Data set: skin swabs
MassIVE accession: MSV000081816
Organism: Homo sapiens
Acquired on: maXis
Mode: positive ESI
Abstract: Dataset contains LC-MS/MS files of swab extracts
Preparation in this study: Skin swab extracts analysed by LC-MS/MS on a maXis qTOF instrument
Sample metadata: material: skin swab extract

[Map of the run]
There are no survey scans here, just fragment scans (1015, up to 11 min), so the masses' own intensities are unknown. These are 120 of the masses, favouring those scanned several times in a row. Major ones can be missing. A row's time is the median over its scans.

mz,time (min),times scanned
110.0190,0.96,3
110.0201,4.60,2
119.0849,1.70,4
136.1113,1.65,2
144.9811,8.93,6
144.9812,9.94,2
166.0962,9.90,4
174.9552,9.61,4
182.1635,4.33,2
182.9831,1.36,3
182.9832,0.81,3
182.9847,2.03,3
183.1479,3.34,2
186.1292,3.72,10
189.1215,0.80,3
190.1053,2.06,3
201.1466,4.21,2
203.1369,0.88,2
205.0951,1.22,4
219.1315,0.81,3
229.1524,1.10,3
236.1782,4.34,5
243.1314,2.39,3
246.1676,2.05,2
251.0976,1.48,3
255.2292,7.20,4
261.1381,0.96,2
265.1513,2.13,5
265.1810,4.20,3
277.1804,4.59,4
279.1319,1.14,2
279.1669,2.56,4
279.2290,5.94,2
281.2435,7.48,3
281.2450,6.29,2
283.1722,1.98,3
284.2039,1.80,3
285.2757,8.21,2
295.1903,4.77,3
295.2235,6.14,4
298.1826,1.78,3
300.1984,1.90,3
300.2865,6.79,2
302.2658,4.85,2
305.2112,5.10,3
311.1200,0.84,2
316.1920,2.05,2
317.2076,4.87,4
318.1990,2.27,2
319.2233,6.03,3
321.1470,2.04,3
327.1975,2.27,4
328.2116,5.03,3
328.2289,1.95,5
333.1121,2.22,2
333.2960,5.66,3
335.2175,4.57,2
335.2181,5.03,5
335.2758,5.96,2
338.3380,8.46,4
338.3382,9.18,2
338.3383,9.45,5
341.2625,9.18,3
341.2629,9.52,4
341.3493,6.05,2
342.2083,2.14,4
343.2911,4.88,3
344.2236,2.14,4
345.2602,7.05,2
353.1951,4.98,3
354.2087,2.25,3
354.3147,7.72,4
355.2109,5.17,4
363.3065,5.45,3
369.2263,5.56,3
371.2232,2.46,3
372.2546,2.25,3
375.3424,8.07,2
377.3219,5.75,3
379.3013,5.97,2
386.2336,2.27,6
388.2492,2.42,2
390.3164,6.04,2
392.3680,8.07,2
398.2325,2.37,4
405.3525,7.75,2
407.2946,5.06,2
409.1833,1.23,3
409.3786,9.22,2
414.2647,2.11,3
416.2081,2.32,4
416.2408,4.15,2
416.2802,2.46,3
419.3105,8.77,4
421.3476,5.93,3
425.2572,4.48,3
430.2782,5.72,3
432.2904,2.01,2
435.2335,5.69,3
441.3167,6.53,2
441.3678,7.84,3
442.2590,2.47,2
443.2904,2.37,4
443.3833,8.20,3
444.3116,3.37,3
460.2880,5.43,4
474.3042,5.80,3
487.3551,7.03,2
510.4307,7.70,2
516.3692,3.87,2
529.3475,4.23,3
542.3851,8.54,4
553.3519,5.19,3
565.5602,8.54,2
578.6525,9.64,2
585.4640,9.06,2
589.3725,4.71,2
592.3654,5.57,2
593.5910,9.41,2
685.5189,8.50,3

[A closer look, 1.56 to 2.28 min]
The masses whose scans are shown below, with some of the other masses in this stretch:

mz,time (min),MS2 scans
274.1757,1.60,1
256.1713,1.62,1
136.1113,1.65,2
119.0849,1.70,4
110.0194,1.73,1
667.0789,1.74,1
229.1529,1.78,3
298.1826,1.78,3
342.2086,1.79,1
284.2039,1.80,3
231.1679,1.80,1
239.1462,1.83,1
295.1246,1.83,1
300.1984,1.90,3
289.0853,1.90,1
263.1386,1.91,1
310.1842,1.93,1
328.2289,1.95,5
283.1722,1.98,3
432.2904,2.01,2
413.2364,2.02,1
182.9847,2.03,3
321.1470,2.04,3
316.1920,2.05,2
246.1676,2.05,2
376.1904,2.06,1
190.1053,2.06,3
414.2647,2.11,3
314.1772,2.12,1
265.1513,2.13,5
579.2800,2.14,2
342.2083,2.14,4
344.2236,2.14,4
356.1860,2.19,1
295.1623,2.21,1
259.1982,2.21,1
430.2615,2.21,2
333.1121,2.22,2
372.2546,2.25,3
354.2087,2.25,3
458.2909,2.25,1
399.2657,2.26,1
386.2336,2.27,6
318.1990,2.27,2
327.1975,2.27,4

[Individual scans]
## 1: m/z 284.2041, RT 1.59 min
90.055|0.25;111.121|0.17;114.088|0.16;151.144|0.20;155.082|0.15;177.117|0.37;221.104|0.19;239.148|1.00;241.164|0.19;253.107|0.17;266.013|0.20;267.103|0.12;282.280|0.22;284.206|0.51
Best ion formula, uncertain: C12H30NO6+. A better scan would help confirm this.

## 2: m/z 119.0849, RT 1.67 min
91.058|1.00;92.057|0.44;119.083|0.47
Composition C9H11+; not identified further. A better scan would help confirm this.

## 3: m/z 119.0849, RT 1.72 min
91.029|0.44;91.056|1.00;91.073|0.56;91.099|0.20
Best ion formula, uncertain: C9H11+.

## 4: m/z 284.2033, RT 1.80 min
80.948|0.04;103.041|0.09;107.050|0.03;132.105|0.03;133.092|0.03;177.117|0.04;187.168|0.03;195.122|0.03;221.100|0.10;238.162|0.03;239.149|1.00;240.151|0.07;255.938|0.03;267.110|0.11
Ion C12H30NO6+, likely [M+NH4]+ of C12H26O6; structure open. Estimated probability 0.82. Likely class: Organooxygen compounds. A better scan would help confirm this.
Candidates for C12H26O6 [M+NH4]+, with the chance of each:
- 3,6,9,12,15-Pentaoxaheptadecan-1-ol, CCOCCOCCOCCOCCOCCO: 0.44
- not listed: 0.56
Peak assignments:
- m/z 239.149 C10H23O6+ loss of C2H7N

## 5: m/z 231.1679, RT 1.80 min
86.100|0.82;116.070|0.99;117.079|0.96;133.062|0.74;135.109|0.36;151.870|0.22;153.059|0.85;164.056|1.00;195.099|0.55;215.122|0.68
Best ion formula, uncertain: C11H23N2O3+. A better scan would help confirm this.

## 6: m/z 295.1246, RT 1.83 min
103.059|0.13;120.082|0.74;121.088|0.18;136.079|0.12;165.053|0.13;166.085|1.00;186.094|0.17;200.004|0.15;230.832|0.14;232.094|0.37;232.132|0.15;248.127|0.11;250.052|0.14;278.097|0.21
Tentative formulas, best first: C13H19N4O2S+, score 0.09. Losses from the precursor: NH3 to 278.097.

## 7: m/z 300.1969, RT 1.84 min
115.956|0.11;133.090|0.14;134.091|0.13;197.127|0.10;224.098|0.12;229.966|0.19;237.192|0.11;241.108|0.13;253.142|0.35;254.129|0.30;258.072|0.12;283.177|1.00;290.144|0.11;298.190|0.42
Best ion formula, uncertain: C19H26NO2+. A better scan would help confirm this. Much of the strong signal is not assigned to this ion.

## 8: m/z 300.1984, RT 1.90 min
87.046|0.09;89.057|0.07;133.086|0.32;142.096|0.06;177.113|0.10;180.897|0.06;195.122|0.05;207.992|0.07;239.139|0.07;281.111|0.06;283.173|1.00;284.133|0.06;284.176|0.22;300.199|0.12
Best ion formula, uncertain: C19H26NO2+.

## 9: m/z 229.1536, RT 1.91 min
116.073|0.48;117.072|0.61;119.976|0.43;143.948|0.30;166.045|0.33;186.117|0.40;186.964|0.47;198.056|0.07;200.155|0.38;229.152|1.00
Composition C11H21N2O3+; not identified further. A better scan would help confirm this.

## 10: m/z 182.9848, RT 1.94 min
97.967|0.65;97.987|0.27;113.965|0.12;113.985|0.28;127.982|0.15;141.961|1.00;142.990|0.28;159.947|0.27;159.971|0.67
Reads as iron adduct ion (FeC5H7N2O2+). Estimated probability 0.70.

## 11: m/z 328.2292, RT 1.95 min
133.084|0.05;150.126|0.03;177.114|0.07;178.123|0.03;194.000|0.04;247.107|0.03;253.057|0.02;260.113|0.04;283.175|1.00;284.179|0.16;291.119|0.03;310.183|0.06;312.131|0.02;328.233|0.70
Tentative formulas, best first: C18H34NO2S+, score 0.11.

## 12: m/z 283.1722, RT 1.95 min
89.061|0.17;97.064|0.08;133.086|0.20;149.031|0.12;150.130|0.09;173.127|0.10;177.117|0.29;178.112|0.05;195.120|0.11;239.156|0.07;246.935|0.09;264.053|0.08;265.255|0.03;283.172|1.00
Best ion formula, uncertain: C12H27O7+. A better scan would help confirm this.

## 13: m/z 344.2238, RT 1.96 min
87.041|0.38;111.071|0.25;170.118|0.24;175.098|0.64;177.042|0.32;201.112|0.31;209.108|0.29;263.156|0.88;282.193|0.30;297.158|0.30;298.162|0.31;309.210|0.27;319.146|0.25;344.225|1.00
Best ion formula, uncertain: C14H34NO8+. A better scan would help confirm this.

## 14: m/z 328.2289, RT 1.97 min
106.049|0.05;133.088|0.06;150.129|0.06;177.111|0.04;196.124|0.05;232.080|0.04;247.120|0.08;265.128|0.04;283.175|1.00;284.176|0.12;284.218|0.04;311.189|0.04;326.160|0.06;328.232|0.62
Small ions: 150.129 C10H16N+, 106.049 C3H8NO3+.

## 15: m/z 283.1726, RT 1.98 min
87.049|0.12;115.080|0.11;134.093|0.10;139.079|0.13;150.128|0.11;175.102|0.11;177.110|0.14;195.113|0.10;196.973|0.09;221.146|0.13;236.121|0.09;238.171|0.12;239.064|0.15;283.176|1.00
Best ion formula, uncertain: C12H27O7+. A better scan would help confirm this.

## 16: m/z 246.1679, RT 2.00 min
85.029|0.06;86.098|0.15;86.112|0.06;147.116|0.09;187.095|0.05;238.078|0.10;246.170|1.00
Best ion formula, uncertain: C12H24NO4+. A better scan would help confirm this. Estimated probability 0.84.
Peak assignments:
- m/z 85.029 C4H5O2+ loss of C8H19NO2
- m/z 86.098 C5H12N+ loss of C7H12O4
- m/z 147.116 C11H15+
- m/z 187.095 C9H15O4+ loss of C3H9N
- m/z 246.170 precursor

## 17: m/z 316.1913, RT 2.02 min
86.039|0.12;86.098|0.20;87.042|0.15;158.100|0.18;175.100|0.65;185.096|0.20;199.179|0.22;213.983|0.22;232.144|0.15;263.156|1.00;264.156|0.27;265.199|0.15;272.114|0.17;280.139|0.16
Best ion formula, uncertain: C19H26NO3+. A better scan would help confirm this. Much of the strong signal is not assigned to this ion.

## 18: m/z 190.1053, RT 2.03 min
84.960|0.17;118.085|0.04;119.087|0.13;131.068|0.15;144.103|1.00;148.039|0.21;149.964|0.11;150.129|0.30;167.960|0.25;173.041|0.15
Composition C8H16NO4+; not identified further. A better scan would help confirm this.

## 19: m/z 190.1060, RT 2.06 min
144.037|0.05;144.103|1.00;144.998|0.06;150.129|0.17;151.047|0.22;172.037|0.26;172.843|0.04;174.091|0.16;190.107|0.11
Best ion formula, uncertain: C8H16NO4+. Estimated probability 0.57.
Peak assignments:
- m/z 144.103 C7H14NO2+ loss of CH2O2
- m/z 190.107 precursor

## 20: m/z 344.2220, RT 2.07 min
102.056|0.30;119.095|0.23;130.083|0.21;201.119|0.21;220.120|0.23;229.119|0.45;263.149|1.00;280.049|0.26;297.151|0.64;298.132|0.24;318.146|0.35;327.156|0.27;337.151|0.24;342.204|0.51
Small ions: 102.056 C4H8NO2+.

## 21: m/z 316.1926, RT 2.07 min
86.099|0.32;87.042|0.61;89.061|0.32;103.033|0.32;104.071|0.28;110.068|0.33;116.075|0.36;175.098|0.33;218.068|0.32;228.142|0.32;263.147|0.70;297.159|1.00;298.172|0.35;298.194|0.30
Best ion formula, uncertain: C19H26NO3+. A better scan would help confirm this. Much of the strong signal is not assigned to this ion.

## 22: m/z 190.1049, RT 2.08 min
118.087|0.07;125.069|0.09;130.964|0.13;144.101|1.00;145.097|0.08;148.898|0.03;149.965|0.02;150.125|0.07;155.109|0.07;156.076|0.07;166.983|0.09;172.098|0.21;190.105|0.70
Tentative formulas, best first: C8H16NO4+, score 0.86. If right, neutral C8H15NO4, [M+H]+. If C8H16NO4+: fragment formulas: 172.098 C8H14NO3+, 144.101 C7H14NO2+, 118.087 C5H12NO2+.

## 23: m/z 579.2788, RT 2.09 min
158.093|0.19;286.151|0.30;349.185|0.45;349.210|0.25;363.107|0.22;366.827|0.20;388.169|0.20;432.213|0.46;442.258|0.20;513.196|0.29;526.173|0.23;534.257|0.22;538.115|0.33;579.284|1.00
Losses from the precursor: CH3NO to 534.257.

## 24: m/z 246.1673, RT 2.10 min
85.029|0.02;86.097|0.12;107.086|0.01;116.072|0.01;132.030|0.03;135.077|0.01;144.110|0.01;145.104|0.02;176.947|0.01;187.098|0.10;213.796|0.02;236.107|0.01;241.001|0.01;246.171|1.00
Best ion formula, uncertain: C12H24NO4+. A better scan would help confirm this. Estimated probability 0.71.
Peak assignments:
- m/z 85.029 C4H5O2+ loss of C8H19NO2
- m/z 86.097 C5H12N+ loss of C7H12O4
- m/z 107.086 C8H11+
- m/z 116.072 C5H10NO2+ loss of C7H14O2
- m/z 132.030 C4H6NO4+ loss of C8H18
- m/z 187.098 C9H15O4+ loss of C3H9N
- m/z 246.171 precursor

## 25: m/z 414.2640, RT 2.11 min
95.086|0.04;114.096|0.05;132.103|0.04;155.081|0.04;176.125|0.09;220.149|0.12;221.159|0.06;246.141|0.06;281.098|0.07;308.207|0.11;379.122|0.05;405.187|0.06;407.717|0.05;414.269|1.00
Small ions: 132.103 C6H14NO2+.

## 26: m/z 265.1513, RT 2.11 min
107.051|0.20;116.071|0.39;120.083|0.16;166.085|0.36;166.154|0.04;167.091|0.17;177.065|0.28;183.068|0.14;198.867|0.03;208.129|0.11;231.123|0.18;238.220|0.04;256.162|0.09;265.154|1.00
Ion C14H21N2O3+, likely [M+H]+ of C14H20N2O3; structure open. A better scan would help confirm this. Estimated probability 0.78.
Candidates for C14H20N2O3 [M+H]+, with the chance of each:
- Phenylalanylvaline, CC(C)C(NC(=O)C(N)Cc1ccccc1)C(=O)O: 0.27
- not listed: 0.73
Peak assignments:
- m/z 107.051 C7H7O+ loss of C7H14N2O2
- m/z 116.071 C5H10NO2+ loss of C9H11NO
- m/z 166.085 C9H12NO2+ loss of C5H9NO
- m/z 177.065 C9H9N2O2+ loss of C5H12O
- m/z 265.154 precursor

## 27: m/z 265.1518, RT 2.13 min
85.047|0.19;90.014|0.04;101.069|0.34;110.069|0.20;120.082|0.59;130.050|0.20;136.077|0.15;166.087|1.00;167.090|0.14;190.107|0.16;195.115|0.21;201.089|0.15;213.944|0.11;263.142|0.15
Ion C14H21N2O3+, likely [M+H]+ of C14H20N2O3; structure open. A better scan would help confirm this. Estimated probability 0.72.
Candidates for C14H20N2O3 [M+H]+, with the chance of each:
- Phenylalanylvaline, CC(C)C(NC(=O)C(N)Cc1ccccc1)C(=O)O: 0.27
- not listed: 0.73
Peak assignments:
- m/z 101.069 C4H9N2O+ loss of C10H12O2
- m/z 120.082 C8H10N+ loss of C6H11NO3
- m/z 130.050 C5H8NO3+ loss of C9H13N
- m/z 136.077 C8H10NO+ loss of C6H11NO2
- m/z 166.087 C9H12NO2+ loss of C5H9NO
- m/z 195.115 C10H15N2O2+ loss of C4H6O
- m/z 201.089 C13H13O2+

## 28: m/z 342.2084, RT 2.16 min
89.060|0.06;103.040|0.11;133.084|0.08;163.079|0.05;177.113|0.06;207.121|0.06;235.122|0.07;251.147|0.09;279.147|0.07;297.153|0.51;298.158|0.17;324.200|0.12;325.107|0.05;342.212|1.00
Losses from the precursor: H2O to 324.200, C2H7N to 297.153, C3H9NO2 to 251.147. Small ions: 89.060 C4H9O2+.

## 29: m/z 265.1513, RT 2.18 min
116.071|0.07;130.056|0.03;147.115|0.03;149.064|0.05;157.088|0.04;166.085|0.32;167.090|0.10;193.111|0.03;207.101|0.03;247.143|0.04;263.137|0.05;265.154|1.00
Best ion formula, uncertain: C14H21N2O3+. A better scan would help confirm this. Estimated probability 0.62.
Candidates for C14H20N2O3 [M+H]+, with the chance of each:
- Phenylalanylvaline, CC(C)C(NC(=O)C(N)Cc1ccccc1)C(=O)O: 0.21
- not listed: 0.79
Peak assignments:
- m/z 116.071 C5H10NO2+ loss of C9H11NO
- m/z 147.115 C11H15+ loss of C3H6N2O3
- m/z 166.085 C9H12NO2+ loss of C5H9NO
- m/z 207.101 C12H15O3+ loss of C2H6N2
- m/z 247.143 C14H19N2O2+ loss of H2O
- m/z 265.154 precursor

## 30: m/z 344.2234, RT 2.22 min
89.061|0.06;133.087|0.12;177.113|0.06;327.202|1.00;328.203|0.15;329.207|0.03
C14H30O8, seen as [M+NH4]+; assigned to heptaethylene glycol, OCCOCCOCCOCCOCCOCCOCCO. Estimated probability 0.91. Likely class: Organooxygen compounds. A better scan would help confirm this.
Candidates for C14H30O8 [M+NH4]+, with the chance of each:
- heptaethylene glycol, OCCOCCOCCOCCOCCOCCOCCO: 0.91
- not listed: 0.09
Peak assignments:
- m/z 89.061 C4H9O2+
- m/z 133.087 C6H13O3+
- m/z 177.113 C8H17O4+
- m/z 327.202 C14H31O8+ loss of NH3

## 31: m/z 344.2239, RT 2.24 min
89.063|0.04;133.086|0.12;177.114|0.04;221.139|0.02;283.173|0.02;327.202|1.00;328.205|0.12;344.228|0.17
C14H30O8, seen as [M+NH4]+; assigned to heptaethylene glycol, OCCOCCOCCOCCOCCOCCOCCO. Estimated probability 0.97. Likely class: Organooxygen compounds.
Candidates for C14H30O8 [M+NH4]+, with the chance of each:
- heptaethylene glycol, OCCOCCOCCOCCOCCOCCOCCO: 0.97
- not listed: 0.03
Peak assignments:
- m/z 133.086 C6H13O3+
- m/z 327.202 C14H31O8+ loss of NH3
- m/z 344.228 precursor

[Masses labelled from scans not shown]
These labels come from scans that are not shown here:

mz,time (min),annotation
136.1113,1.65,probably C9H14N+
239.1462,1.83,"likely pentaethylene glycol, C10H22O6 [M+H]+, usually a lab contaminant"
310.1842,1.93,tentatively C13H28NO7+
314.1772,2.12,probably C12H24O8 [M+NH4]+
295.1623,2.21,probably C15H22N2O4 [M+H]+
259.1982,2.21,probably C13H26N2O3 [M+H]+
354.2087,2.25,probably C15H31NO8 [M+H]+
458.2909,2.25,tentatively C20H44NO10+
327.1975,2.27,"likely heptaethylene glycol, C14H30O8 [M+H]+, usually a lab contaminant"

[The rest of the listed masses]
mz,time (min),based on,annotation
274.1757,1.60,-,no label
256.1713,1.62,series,"likely a PEG-type polymer or detergent, one of a series with steps of C2H4O"
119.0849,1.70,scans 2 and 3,probably C9H11+
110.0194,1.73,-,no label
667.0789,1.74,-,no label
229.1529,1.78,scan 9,probably C11H21N2O3+
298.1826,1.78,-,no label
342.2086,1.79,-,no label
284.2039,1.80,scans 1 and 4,probably C12H26O6 [M+NH4]+
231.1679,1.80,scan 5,tentatively C11H23N2O3+
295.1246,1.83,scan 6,no label
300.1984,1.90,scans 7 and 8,"tentatively C19H26NO2+ (the spectrum may be mixed), in a PEG-type series, so probably a contaminant"
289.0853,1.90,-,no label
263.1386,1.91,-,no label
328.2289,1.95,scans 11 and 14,no label
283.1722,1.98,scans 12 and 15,"tentatively C12H27O7+, in a PEG-type series, so probably a contaminant"
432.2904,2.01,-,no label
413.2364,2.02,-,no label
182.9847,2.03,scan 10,probably an iron adduct ion
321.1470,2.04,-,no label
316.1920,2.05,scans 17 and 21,tentatively C19H26NO3+ (the spectrum may be mixed)
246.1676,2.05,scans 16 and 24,tentatively C12H24NO4+
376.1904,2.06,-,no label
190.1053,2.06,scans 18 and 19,probably C8H16NO4+
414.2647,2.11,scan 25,no label
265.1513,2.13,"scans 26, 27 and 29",probably C14H20N2O3 [M+H]+
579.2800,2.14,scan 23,no label
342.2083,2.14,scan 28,no label
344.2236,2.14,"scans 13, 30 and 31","likely heptaethylene glycol, C14H30O8 [M+NH4]+, usually a lab contaminant"
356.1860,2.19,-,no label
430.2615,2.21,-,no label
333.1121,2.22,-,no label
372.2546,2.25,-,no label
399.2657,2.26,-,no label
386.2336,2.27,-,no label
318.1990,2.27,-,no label